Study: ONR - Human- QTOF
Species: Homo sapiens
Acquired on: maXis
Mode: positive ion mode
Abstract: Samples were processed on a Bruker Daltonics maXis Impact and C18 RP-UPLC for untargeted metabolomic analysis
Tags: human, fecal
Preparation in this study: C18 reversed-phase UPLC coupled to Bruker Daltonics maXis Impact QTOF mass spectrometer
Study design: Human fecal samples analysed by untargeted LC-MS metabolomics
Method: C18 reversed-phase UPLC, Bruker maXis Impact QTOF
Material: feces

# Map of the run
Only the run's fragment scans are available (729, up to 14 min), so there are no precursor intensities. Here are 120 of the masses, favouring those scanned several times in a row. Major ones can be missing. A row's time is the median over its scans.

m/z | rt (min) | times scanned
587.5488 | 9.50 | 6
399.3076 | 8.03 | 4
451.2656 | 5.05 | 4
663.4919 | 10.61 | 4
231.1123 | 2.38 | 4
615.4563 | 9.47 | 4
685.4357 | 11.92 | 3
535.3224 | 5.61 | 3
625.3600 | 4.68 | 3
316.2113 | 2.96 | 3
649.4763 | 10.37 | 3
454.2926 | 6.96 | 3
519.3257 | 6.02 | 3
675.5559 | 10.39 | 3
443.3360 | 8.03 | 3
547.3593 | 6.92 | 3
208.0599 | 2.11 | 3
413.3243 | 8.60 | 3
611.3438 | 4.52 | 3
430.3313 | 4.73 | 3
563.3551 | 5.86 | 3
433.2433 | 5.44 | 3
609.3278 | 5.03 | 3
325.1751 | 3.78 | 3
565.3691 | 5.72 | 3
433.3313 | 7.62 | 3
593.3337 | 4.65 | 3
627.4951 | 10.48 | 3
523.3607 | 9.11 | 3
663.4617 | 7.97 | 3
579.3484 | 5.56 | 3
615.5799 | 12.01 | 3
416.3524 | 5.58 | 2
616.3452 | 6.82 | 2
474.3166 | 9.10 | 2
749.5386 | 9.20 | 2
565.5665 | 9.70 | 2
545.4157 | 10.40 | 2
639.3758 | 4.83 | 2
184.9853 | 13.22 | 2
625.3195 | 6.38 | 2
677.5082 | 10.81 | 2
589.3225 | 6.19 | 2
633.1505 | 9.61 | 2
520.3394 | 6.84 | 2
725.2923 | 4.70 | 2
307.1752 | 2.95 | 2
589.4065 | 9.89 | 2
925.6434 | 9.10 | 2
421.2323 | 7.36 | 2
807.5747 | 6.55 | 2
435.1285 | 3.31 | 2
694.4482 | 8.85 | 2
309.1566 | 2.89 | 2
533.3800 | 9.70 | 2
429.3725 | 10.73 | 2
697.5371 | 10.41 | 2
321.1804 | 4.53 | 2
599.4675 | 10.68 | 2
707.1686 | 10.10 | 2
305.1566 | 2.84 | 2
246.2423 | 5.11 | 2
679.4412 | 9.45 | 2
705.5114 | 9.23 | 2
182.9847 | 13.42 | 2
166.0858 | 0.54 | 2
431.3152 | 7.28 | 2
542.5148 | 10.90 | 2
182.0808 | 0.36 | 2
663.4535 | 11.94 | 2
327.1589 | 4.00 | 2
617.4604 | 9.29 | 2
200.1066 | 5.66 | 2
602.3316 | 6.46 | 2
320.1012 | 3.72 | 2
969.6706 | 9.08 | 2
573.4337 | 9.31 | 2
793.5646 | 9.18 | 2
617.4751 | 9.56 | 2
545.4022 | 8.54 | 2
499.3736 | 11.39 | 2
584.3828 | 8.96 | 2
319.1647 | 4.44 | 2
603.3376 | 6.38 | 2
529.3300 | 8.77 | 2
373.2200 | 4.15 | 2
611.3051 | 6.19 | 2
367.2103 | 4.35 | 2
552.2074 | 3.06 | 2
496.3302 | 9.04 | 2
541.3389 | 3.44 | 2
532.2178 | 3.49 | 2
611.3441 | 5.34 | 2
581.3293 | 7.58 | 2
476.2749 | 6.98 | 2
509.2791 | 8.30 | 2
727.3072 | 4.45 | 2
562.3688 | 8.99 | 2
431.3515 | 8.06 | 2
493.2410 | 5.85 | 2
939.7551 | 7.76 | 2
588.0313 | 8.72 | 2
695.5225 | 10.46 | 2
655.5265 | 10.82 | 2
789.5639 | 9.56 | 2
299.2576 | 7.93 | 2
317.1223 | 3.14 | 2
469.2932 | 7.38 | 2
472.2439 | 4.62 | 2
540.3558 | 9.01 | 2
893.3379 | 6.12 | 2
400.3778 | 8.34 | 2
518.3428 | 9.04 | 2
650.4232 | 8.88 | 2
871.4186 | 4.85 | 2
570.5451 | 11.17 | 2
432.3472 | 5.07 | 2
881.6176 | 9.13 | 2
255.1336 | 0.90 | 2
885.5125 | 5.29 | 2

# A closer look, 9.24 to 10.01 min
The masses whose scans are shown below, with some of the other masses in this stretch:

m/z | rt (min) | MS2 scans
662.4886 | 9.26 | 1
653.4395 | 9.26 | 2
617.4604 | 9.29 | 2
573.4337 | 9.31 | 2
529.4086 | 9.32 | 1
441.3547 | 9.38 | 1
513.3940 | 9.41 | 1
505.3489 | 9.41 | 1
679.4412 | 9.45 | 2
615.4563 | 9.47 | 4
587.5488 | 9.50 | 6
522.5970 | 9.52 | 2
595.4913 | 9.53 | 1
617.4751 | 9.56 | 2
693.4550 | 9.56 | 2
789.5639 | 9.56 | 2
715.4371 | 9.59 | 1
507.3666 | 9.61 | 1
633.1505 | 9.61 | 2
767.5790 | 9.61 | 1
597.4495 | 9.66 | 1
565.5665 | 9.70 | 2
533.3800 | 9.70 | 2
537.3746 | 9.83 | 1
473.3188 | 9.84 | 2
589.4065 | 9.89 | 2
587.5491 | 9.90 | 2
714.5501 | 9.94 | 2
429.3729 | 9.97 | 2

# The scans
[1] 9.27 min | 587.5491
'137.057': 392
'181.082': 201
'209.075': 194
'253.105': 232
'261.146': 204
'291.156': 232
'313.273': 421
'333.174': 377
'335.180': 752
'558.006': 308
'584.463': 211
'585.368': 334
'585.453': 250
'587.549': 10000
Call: The ion is C36H72N2NaO2+. This ion alone may not settle the call.

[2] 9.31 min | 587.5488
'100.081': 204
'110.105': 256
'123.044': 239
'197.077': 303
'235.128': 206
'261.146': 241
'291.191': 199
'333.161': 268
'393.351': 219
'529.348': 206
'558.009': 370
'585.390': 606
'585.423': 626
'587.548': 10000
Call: Best ion formula, uncertain: C36H72N2NaO2+. This ion alone may not settle the call.

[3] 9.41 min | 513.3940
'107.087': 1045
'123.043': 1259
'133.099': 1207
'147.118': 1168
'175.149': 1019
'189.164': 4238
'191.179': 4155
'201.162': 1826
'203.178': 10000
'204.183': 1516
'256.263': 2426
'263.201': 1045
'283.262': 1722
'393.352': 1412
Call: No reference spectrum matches. Formula: undetermined.

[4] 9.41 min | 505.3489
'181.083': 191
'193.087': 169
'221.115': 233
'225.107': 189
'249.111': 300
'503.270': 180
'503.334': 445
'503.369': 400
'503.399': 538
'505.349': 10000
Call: Best ion formula, uncertain: C30H49O6+. This scan alone may not settle the call.

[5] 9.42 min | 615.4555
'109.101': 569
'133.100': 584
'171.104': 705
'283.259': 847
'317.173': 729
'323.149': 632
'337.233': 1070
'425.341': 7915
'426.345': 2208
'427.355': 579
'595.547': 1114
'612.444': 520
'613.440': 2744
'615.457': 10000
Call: Best ion formula, uncertain: C36H64NaO6+. This scan alone may not settle the call.

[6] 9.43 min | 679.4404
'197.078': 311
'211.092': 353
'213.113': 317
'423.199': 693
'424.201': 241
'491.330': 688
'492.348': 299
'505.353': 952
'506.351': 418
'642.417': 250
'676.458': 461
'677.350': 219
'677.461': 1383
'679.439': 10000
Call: The ion is C36H64NaO10+. This scan alone may not settle the call.

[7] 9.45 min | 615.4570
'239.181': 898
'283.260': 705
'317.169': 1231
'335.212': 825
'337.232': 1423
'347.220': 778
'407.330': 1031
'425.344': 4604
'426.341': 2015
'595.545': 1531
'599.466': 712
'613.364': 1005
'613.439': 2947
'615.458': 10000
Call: Best ion formula, uncertain: C36H64NaO6+. This scan alone may not settle the call.

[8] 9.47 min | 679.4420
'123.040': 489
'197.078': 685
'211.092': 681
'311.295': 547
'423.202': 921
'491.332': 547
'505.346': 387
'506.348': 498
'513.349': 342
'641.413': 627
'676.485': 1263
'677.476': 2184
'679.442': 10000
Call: The ion is C36H64NaO10+. This scan alone may not settle the call.

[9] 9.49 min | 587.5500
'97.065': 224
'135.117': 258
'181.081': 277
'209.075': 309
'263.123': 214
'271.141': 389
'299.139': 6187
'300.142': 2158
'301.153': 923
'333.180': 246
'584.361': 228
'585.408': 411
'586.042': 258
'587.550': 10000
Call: Best ion formula, uncertain: C36H72N2NaO2+. This ion alone may not settle the call.

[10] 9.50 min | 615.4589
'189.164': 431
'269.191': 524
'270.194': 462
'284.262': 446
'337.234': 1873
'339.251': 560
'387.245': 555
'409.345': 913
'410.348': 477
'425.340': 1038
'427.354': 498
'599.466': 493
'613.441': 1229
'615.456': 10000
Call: Best ion formula, uncertain: C36H64NaO6+.
Peak assignments:
615.456 C36H64NaO6+ precursor
425.340 C27H46NaO2+
409.345 C27H46NaO+
337.234 C18H34NaO4+
270.194 C17H27NaO+•
189.164 C14H21+

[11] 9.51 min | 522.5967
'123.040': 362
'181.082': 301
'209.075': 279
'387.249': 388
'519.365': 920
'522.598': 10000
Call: Best ion formula, uncertain: C36H76N+.

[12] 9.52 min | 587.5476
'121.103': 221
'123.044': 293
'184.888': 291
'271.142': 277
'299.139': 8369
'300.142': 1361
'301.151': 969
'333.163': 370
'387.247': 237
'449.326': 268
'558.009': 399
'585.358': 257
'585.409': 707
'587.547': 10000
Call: Best ion formula, uncertain: C36H72N2NaO2+. This ion alone may not settle the call.

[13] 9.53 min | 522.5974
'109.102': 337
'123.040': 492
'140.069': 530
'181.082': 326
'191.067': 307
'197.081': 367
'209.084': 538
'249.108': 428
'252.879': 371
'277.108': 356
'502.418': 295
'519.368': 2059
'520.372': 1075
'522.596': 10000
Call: The ion is C36H76N+. This scan alone may not settle the call.

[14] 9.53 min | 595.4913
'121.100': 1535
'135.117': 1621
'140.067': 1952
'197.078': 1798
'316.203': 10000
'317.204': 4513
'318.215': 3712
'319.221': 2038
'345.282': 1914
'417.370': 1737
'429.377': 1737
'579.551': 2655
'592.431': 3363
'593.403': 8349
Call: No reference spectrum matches. Formula: undetermined. Low-mass fragments fit 135.117 C10H15+, 121.100 C9H13+.

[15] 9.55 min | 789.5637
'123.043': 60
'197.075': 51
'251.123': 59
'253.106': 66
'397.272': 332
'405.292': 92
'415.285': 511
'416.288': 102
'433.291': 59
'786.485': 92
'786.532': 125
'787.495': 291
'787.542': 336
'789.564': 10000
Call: Best ion formula, uncertain: C48H78NaO7+. This scan alone may not settle the call.

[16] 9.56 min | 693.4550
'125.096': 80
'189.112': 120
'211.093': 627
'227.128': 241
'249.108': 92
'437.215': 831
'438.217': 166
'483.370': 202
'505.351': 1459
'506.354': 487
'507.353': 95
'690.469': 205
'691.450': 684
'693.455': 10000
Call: Best ion formula, uncertain: C37H66NaO10+.
Peak assignments:
437.215 C21H34NaO8+
249.108 C12H18NaO4+
227.128 C12H19O4+
211.093 C9H16NaO4+
189.112 C9H17O4+
125.096 C8H13O+

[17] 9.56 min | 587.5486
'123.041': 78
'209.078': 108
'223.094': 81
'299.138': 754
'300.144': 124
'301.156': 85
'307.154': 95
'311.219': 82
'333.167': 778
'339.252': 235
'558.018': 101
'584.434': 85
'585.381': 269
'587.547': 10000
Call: Best ion formula, uncertain: C36H72N2NaO2+. This ion alone may not settle the call.

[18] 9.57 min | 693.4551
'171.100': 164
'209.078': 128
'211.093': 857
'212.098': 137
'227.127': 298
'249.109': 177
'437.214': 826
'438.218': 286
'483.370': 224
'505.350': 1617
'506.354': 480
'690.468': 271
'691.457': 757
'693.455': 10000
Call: Best ion formula, uncertain: C37H66NaO10+.
Peak assignments:
693.455 C37H66NaO10+ precursor
437.214 C21H34NaO8+
249.109 C12H18NaO4+
227.127 C12H19O4+
211.093 C9H16NaO4+
209.078 C9H14NaO4+
171.100 C9H15O3+

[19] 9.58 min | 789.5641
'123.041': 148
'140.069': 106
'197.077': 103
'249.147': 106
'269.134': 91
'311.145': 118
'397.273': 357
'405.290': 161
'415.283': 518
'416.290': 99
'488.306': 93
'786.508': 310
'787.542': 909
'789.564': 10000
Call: Best ion formula, uncertain: C48H78NaO7+.

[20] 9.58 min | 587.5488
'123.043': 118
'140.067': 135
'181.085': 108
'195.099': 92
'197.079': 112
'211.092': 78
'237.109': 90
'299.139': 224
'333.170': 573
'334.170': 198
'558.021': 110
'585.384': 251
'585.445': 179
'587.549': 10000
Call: Best ion formula, uncertain: C36H72N2NaO2+. This ion alone may not settle the call.

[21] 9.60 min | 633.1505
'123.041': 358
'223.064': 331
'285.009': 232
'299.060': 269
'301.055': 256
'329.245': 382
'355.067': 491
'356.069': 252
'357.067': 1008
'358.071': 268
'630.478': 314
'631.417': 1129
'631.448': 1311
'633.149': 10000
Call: Likely siloxane background ion. This scan alone may not settle the call.

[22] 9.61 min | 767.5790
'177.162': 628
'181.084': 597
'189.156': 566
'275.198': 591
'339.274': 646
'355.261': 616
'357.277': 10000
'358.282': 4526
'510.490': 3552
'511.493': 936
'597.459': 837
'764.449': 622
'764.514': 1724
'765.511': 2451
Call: CC(CCC(=O)OC(=O)CCC(C)C1CCC2C3C(O)CC4CC(O)CCC4(C)C3CCC12C)C1CCC2C3C(O)CC4CC(O)CCC4(C)C3CCC12C or a close isomer (C48H78O7, [M+H]+).

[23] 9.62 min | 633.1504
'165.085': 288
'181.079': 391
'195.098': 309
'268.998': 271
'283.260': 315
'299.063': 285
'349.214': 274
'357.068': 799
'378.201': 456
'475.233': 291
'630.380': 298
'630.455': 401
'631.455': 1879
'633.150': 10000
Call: Likely siloxane background ion. This scan alone may not settle the call.

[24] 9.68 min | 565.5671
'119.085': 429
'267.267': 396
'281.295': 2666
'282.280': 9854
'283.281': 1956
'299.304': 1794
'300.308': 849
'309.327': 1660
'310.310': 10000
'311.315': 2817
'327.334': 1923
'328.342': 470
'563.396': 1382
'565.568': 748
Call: [M+H]+ of C36H72N2O2; probably N-[2-(hexadecanoylamino)ethyl]octadecanamide, CCCCCCCCCCCCCCCCCC(=O)NCCNC(=O)CCCCCCCCCCCCCCC or a near isomer. Likely class: Fatty Acyls.
Peak assignments:
565.568 C36H73N2O2+ precursor
310.310 C20H40NO+
309.327 C20H41N2+
299.304 C18H39N2O+
282.280 C18H36NO+
281.295 C18H37N2+
119.085 C9H11+

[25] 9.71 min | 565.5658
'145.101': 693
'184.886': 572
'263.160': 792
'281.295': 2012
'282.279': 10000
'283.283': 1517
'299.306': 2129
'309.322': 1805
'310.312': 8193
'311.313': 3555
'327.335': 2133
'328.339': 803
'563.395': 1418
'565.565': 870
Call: Best ion formula, uncertain: C36H73N2O2+. This scan alone may not settle the call.
Peak assignments:
565.565 C36H73N2O2+ precursor
327.335 C20H43N2O+
310.312 C20H40NO+
299.306 C18H39N2O+
282.279 C18H36NO+
281.295 C18H37N2+
145.101 C11H13+
Structure candidates for C36H72N2O2 [M+H]+, most likely first:
0.14 N-[2-(hexadecanoylamino)ethyl]octadecanamide, CCCCCCCCCCCCCCCCCC(=O)NCCNC(=O)CCCCCCCCCCCCCCC
0.12 N-[4-(hexadecanoylamino)butyl]hexadecanamide, CCCCCCCCCCCCCCCC(=O)NCCCCNC(=O)CCCCCCCCCCCCCCC
0.74 something else

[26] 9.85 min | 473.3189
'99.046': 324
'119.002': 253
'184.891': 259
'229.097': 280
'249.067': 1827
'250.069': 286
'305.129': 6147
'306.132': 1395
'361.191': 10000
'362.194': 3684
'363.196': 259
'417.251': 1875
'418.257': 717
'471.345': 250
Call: C29H46O3P+; most likely C29H45O3P as [M+H]+. No structure assigned. Likely class: Benzene and substituted derivatives.
Peak assignments:
361.191 C21H30O3P+
305.129 C17H22O3P+
249.067 C13H14O3P+
Structure candidates for C29H45O3P [M+H]+, most likely first:
0.25 CC(C)(C)c1ccc(OP(C)(=O)Oc2ccc(C(C)(C)C)cc2C(C)(C)C)c(C(C)(C)C)c1
0.14 bis(2,4-ditert-butylphenyl) methyl phosphite, COP(Oc1ccc(C(C)(C)C)cc1C(C)(C)C)Oc1ccc(C(C)(C)C)cc1C(C)(C)C
0.11 Cc1cc(C(C)(C)C)c(OP(O)Oc2ccc(C(C)(C)C)cc2C(C)(C)C)c(C(C)(C)C)c1
0.50 something else

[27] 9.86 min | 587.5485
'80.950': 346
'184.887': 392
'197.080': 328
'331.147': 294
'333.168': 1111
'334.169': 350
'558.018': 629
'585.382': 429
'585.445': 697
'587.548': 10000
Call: The ion is C36H72N2NaO2+. This ion alone may not settle the call.

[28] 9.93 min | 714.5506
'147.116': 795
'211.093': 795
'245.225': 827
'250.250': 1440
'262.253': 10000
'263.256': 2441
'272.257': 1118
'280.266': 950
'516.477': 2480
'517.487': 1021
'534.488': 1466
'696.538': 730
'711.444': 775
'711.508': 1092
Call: A weak lead: HexCer 34:2;O3, C40H75NO9, [M+H]+.
Peak assignments:
696.538 C40H74NO8+ loss of H2O
534.488 C34H64NO3+
517.487 C34H63NO2+•
516.477 C34H62NO2+
272.257 C16H34NO2+
262.253 C18H32N+
245.225 C18H29+
147.116 C11H15+

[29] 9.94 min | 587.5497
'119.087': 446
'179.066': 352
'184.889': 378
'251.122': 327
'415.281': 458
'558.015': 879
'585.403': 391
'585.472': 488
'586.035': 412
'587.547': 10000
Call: The ion is C36H72N2NaO2+. This ion alone may not settle the call.

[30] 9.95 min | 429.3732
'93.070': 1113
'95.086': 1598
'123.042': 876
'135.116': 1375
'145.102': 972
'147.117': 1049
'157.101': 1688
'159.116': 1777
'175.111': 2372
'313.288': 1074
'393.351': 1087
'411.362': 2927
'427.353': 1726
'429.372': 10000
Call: The ion is C29H49O2+.
Peak assignments:
429.372 C29H49O2+ precursor
411.362 C29H47O+ loss of H2O
393.351 C29H45+ loss of 2 H2O
313.288 C23H37+
175.111 C12H15O+
159.116 C12H15+
157.101 C12H13+
147.117 C11H15+
135.116 C10H15+
95.086 C7H11+
93.070 C7H9+

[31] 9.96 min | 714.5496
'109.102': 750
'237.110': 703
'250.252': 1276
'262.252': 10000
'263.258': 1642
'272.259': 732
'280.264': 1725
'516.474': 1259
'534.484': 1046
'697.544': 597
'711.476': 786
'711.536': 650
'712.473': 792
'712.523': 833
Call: A weak lead: HexCer 34:2;O3, C40H75NO9, [M+H]+.
Peak assignments:
534.484 C34H64NO3+
280.264 C18H34NO+
272.259 C16H34NO2+
262.252 C18H32N+
250.252 C17H32N+

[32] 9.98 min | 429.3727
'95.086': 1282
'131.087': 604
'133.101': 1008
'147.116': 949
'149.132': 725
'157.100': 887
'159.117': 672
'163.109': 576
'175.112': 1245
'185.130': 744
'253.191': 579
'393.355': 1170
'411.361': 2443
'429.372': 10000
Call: [M+H]+ of C29H48O2; a weak lead is CCC(CCC(C)C1CCC2C3C(=O)C=C4CC(O)CCC4(C)C3CCC12C)C(C)C or something close to it.

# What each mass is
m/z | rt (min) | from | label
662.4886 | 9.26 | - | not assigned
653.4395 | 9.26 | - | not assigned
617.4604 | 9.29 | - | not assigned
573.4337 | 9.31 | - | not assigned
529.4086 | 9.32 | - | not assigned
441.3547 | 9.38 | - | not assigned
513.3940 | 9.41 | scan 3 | not assigned
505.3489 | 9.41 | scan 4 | tentatively C30H49O6+
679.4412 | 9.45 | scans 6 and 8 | probably C36H64NaO10+
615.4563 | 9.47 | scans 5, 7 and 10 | tentatively C36H64NaO6+
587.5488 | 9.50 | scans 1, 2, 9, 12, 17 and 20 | probably C36H72N2NaO2+
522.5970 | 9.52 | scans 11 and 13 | tentatively C36H76N+
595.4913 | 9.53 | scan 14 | not assigned
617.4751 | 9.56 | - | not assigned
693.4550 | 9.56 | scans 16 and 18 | tentatively C37H66NaO10+
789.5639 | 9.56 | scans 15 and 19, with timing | probably [M+Na]+ of the molecule that gives 767.5790 (C48H78O7)
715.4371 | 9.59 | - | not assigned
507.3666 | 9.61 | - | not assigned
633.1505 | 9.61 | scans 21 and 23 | probably a siloxane background ion
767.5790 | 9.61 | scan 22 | likely CC(CCC(=O)OC(=O)CCC(C)C1CCC2C3C(O)CC4CC(O)CCC4(C)C3CCC12C)C1CCC2C3C(O)CC4CC(O)CCC4(C)C3CCC12C or an isomer, C48H78O7 [M+H]+
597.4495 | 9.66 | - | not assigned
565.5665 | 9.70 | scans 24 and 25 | likely N-[2-(hexadecanoylamino)ethyl]octadecanamide or an isomer, C36H72N2O2 [M+H]+, usually a lab contaminant
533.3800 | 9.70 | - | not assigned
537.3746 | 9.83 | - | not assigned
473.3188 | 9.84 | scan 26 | probably C29H45O3P [M+H]+
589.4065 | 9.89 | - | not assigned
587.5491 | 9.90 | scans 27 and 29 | probably C36H72N2NaO2+
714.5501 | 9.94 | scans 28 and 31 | tentatively HexCer 34:2;O3, C40H75NO9 [M+H]+
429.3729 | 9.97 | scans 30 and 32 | tentatively CCC(CCC(C)C1CCC2C3C(=O)C=C4CC(O)CCC4(C)C3CCC12C)C(C)C or an isomer, C29H48O2 [M+H]+

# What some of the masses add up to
- At 9.61 min, 2 masses probably come from one molecule, likely CC(CCC(=O)OC(=O)CCC(C)C1CCC2C3C(O)CC4CC(O)CCC4(C)C3CCC12C)C1CCC2C3C(O)CC4CC(O)CCC4(C)C3CCC12C or an isomer (C48H78O7): 767.5790 [M+H]+ and 789.5639 [M+Na]+.